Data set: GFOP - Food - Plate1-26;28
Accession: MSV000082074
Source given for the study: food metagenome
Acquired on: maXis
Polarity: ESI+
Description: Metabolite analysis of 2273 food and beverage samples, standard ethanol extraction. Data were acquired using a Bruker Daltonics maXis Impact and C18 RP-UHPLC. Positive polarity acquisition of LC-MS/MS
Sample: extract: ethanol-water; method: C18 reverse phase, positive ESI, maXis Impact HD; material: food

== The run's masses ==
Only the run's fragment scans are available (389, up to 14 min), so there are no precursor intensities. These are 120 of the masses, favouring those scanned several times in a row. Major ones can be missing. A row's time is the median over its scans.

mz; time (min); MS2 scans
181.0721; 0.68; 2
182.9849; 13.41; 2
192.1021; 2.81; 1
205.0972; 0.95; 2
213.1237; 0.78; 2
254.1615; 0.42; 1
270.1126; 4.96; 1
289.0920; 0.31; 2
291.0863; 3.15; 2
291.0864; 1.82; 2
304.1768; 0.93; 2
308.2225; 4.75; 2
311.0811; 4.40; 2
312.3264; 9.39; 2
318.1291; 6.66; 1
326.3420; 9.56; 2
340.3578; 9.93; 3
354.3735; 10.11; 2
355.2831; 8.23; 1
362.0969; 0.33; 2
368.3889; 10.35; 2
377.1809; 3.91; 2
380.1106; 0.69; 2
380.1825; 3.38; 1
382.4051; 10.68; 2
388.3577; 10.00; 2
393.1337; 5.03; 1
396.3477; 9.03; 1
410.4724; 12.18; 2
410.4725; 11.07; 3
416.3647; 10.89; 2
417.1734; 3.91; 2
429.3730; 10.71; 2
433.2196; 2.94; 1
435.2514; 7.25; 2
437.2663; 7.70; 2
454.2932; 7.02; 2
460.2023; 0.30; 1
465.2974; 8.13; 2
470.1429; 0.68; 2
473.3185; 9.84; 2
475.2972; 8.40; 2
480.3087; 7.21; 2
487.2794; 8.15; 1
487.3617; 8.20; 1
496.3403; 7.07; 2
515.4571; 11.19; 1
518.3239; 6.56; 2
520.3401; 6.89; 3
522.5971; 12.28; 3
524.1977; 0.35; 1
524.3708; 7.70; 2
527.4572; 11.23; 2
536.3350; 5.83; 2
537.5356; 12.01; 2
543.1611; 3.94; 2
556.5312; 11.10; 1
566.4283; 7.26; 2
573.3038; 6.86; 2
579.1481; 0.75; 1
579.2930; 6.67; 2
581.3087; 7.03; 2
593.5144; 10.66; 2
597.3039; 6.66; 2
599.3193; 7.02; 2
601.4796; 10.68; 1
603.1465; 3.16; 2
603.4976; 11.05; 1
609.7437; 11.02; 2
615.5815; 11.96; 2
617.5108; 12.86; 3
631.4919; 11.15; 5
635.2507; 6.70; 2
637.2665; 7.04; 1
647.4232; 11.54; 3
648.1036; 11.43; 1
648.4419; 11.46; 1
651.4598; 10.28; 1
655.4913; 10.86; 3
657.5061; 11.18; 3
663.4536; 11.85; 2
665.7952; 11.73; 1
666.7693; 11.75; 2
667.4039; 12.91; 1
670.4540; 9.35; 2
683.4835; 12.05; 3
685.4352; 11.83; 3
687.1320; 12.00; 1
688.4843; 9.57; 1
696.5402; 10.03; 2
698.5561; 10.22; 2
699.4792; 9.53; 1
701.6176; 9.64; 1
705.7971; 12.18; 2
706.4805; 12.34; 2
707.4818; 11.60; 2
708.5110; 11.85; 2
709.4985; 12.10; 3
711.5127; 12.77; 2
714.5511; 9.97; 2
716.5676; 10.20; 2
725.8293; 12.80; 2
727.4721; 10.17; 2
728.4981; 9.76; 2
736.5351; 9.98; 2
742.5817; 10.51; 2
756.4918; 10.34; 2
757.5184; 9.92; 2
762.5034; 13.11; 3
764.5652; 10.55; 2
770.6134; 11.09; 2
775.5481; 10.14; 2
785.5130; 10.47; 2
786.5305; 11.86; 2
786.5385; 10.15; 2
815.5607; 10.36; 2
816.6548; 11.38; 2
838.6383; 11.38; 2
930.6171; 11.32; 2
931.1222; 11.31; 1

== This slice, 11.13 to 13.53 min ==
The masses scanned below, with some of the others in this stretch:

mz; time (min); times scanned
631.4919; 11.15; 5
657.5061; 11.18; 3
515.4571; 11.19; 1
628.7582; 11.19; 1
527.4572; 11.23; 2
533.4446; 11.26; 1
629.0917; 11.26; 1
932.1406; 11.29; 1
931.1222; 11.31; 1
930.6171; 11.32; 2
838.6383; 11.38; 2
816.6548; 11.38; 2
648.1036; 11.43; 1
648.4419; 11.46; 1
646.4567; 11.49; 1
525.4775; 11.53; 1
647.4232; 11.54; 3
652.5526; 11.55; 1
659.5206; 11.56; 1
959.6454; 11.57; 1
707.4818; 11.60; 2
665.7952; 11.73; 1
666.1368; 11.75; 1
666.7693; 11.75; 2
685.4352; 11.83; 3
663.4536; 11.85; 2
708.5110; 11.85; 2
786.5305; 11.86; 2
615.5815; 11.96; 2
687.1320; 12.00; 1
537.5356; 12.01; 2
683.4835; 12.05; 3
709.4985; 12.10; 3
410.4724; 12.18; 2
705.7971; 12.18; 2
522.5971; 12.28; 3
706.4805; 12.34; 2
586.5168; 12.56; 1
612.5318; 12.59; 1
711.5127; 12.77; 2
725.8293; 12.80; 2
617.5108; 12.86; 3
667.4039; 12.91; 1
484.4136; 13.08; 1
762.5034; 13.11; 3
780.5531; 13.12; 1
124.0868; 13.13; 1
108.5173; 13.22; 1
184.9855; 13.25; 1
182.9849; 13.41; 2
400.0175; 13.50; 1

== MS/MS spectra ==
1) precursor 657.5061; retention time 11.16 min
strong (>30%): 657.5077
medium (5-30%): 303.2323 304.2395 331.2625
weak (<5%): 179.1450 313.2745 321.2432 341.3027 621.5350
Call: Ion C39H70NaO6+, likely [M+Na]+ of C39H70O6; structure open. A better scan would help confirm this.
Peak formulas, by exact mass:
657.5077 C39H70NaO6+ (precursor)
331.2625 C22H35O2+
321.2432 C20H33O3+
313.2745 C19H37O3+
304.2395 C20H32O2+•
303.2323 C20H31O2+

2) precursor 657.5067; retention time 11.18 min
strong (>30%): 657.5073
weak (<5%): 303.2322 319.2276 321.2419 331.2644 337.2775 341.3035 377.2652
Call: Best ion formula, uncertain: C39H70NaO6+.

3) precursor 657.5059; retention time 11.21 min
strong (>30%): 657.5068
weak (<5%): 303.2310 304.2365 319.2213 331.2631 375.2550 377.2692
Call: Best ion formula, uncertain: C39H70NaO6+.
Peak formulas, by exact mass:
657.5068 C39H70NaO6+ (precursor)
377.2692 C23H37O4+
331.2631 C22H35O2+
303.2310 C20H31O2+

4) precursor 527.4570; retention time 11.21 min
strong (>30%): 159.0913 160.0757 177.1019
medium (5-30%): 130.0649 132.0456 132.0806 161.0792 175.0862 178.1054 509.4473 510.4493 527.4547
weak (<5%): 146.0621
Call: [M+H]+ of C34H58N2O2; probably N-lignoceroyl-5-hydroxytryptamide, CCCCCCCCCCCCCCCCCCCCCCCC(=O)NCCc1c[nH]c2ccc(O)cc12 or a near isomer. Likely class: Indoles and derivatives.
Peak formulas, by exact mass:
527.4547 C34H59N2O2+ (precursor)
509.4473 C34H57N2O+ (H2O lost)
177.1019 C10H13N2O+
175.0862 C10H11N2O+
160.0757 C10H10NO+
159.0913 C10H11N2+
132.0806 C9H10N+
130.0649 C9H8N+

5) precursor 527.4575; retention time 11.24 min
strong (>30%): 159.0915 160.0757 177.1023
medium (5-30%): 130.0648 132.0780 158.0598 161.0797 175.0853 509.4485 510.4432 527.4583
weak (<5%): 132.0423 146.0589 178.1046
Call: [M+H]+ of C34H58N2O2; probably N-lignoceroyl-5-hydroxytryptamide, CCCCCCCCCCCCCCCCCCCCCCCC(=O)NCCc1c[nH]c2ccc(O)cc12 or a near isomer. Likely class: Indoles and derivatives.
Peak formulas, by exact mass:
527.4583 C34H59N2O2+ (precursor)
177.1023 C10H13N2O+
160.0757 C10H10NO+
159.0915 C10H11N2+
158.0598 C10H8NO+
130.0648 C9H8N+

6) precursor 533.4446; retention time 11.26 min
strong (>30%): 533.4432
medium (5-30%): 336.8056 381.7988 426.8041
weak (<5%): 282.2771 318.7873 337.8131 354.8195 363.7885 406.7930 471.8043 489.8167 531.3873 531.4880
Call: The ion is C34H58N2NaO+. Another ion of the same compound would help confirm this.

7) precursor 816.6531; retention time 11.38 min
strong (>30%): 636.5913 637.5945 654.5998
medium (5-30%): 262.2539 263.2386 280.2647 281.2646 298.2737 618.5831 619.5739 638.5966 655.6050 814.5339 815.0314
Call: Tentatively the lipid HexCer 40:1;O4 (C46H89NO10, [M+H]+).

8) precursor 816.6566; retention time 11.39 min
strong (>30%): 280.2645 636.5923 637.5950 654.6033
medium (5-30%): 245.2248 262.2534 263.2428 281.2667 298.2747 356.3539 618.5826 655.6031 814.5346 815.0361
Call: Tentatively the lipid HexCer 40:1;O4 (C46H89NO10, [M+H]+).
Peak formulas, by exact mass:
655.6031 C44H79O3+
654.6033 C40H80NO5+
636.5923 C40H78NO4+
618.5826 C40H76NO3+
298.2747 C18H36NO2+
280.2645 C18H34NO+
262.2534 C18H32N+

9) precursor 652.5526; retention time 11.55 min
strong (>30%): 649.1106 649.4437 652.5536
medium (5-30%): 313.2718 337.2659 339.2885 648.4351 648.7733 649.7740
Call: Best ion formula, uncertain: C39H74NO6+. A better scan would help confirm this. Much of the strong signal is not assigned to this ion.

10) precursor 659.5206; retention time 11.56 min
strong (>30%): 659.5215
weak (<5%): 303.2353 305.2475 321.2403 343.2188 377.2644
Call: Best ion formula, uncertain: C39H72NaO6+. A better scan would help confirm this.
Peak formulas, by exact mass:
659.5215 C39H72NaO6+ (precursor)
321.2403 C18H34NaO3+
305.2475 C20H33O2+

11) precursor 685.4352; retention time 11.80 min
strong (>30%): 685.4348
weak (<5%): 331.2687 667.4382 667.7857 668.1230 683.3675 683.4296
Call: The ion is C42H63NaO4P+. Another ion of the same compound would help confirm this.

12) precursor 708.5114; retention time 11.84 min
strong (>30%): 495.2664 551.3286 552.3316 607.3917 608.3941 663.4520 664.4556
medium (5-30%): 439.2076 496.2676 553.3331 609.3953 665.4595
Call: Precursor loses C2H7N to 663.4520. Formula candidates: C44H71NO4P+ 0.09. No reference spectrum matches.

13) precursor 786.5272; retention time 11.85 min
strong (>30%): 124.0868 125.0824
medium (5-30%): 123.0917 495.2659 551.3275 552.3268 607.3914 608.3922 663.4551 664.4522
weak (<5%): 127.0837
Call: Small ions: 125.0824 C5H9N4+, 124.0868 C6H10N3+, 123.0917 C7H11N2+. Formula: undetermined. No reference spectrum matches.

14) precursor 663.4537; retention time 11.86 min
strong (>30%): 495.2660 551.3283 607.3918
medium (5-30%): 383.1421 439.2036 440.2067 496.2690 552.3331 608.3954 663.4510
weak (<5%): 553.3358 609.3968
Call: Tris(2,4-di-tert-butylphenyl)phosphate, C42H63O4P, [M+H]+, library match (level 2). SMILES CC(C)(C)c1ccc(OP(=O)(Oc2ccc(C(C)(C)C)cc2C(C)(C)C)Oc2ccc(C(C)(C)C)cc2C(C)(C)C)c(C(C)(C)C)c1. Compound class: Organic phosphoric acids and derivatives.
Peak formulas, by exact mass:
663.4510 C42H64O4P+ (precursor)
607.3918 C38H56O4P+ (C4H8 lost)
551.3283 C34H48O4P+
495.2660 C30H40O4P+
439.2036 C26H32O4P+

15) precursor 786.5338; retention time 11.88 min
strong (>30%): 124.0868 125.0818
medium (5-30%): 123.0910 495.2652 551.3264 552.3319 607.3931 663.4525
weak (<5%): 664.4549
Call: Small ions: 125.0818 C5H9N4+, 124.0868 C6H10N3+. Formula: undetermined. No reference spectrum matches.

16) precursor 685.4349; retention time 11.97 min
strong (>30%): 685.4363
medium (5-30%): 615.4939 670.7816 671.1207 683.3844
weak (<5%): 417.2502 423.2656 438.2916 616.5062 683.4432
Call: Comes out with scan 14, and together they fit one molecule, C42H63O4P, as [M+H]+ there and [M+Na]+ here. That would make the ion C42H63NaO4P+.

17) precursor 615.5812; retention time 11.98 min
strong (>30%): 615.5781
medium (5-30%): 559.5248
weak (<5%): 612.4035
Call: The ion is C38H76N2NaO2+. Another ion of the same compound would help confirm this.

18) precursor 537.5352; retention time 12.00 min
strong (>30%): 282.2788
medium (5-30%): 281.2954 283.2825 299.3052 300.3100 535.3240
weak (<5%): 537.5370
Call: Tentatively N-[2-(hexadecanoylamino)ethyl]hexadecanamide, CCCCCCCCCCCCCCCC(=O)NCCNC(=O)CCCCCCCCCCCCCCC or a related isomer (C34H68N2O2, [M+H]+). Likely class: Fatty Acyls.
Peak formulas, by exact mass:
537.5370 C34H69N2O2+ (precursor)
299.3052 C18H39N2O+
282.2788 C18H36NO+
281.2954 C18H37N2+

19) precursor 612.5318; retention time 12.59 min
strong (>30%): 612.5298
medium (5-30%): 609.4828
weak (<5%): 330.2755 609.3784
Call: Best ion formula, uncertain: C38H71NNaO3+. Another ion of the same compound would help confirm this.

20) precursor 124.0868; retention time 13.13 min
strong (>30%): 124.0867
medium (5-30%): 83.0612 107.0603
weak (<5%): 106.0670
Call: The ion is C6H10N3+. A better scan would help confirm this.
Peak formulas, by exact mass:
124.0867 C6H10N3+ (precursor)
107.0603 C6H7N2+ (NH3 lost)
83.0612 C4H7N2+ (C2H3N lost)

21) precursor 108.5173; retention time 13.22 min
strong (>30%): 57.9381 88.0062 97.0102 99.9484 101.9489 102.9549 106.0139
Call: Likely inorganic or metal-containing ion. A better scan would help confirm this.

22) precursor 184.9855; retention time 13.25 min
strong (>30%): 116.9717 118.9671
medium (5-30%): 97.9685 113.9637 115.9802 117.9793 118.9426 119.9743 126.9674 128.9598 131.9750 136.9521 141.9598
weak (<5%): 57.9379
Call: Likely inorganic or metal-containing ion.

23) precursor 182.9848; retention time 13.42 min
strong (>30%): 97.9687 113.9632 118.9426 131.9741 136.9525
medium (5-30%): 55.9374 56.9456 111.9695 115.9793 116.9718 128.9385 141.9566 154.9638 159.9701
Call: Likely inorganic or metal-containing ion.

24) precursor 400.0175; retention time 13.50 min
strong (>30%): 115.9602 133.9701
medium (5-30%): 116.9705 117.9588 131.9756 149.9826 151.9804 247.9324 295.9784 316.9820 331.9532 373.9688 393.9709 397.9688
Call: Likely inorganic or metal-containing ion.

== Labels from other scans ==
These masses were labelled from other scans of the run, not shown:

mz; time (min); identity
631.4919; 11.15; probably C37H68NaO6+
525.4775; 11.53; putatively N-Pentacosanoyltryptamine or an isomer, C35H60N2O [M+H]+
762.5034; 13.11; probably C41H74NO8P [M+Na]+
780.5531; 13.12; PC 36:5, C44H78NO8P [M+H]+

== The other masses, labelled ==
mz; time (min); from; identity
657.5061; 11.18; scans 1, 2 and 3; probably C39H70O6 [M+Na]+
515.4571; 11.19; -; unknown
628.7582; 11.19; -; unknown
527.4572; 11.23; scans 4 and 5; likely N-lignoceroyl-5-hydroxytryptamide or an isomer, C34H58N2O2 [M+H]+
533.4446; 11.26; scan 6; probably C34H58N2NaO+
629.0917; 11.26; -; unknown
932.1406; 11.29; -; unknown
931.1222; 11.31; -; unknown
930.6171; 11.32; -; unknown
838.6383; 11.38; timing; probably [M+Na]+ of the molecule that gives 816.6548 (tentatively HexCer 40:1;O4)
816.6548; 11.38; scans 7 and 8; tentatively HexCer 40:1;O4, C46H89NO10 [M+H]+
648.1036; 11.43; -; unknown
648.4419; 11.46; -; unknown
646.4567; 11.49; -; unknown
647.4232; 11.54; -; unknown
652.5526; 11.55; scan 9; tentatively C39H74NO6+ (the spectrum may be mixed)
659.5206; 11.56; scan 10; tentatively C39H72NaO6+
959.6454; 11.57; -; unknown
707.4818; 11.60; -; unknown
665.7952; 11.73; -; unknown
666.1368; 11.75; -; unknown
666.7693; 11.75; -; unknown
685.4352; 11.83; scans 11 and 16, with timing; probably [M+Na]+ of the molecule that gives 663.4536 (putatively Tris(2,4-di-tert-butylphenyl)phosphate), usually a lab contaminant
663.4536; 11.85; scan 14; putatively Tris(2,4-di-tert-butylphenyl)phosphate, C42H63O4P [M+H]+, usually a lab contaminant
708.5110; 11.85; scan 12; unknown
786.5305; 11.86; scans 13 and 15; unknown
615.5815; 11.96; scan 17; probably C38H76N2NaO2+
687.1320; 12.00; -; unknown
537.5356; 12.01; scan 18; tentatively N-[2-(hexadecanoylamino)ethyl]hexadecanamide or an isomer, C34H68N2O2 [M+H]+, usually a lab contaminant
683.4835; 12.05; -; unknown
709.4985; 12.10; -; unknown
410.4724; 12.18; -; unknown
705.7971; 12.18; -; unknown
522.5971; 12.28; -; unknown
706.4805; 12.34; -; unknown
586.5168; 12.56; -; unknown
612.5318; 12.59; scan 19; tentatively C38H71NNaO3+
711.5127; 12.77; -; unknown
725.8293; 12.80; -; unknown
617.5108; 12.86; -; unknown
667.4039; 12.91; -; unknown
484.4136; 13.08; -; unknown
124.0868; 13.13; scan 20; probably C6H10N3+
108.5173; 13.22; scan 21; probably an inorganic or metal-containing ion
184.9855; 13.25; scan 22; probably an inorganic or metal-containing ion
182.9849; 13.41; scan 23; probably an inorganic or metal-containing ion
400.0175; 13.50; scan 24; probably an inorganic or metal-containing ion

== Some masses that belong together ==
- At 11.38 min, 2 masses probably come from one molecule, tentatively HexCer 40:1;O4 (C46H89NO10): 816.6548 [M+H]+ and 838.6383 [M+Na]+.
- At 11.85 min, 2 masses probably come from one molecule, putatively Tris(2,4-di-tert-butylphenyl)phosphate (C42H63O4P), usually a lab contaminant: 663.4536 [M+H]+ and 685.4352 [M+Na]+.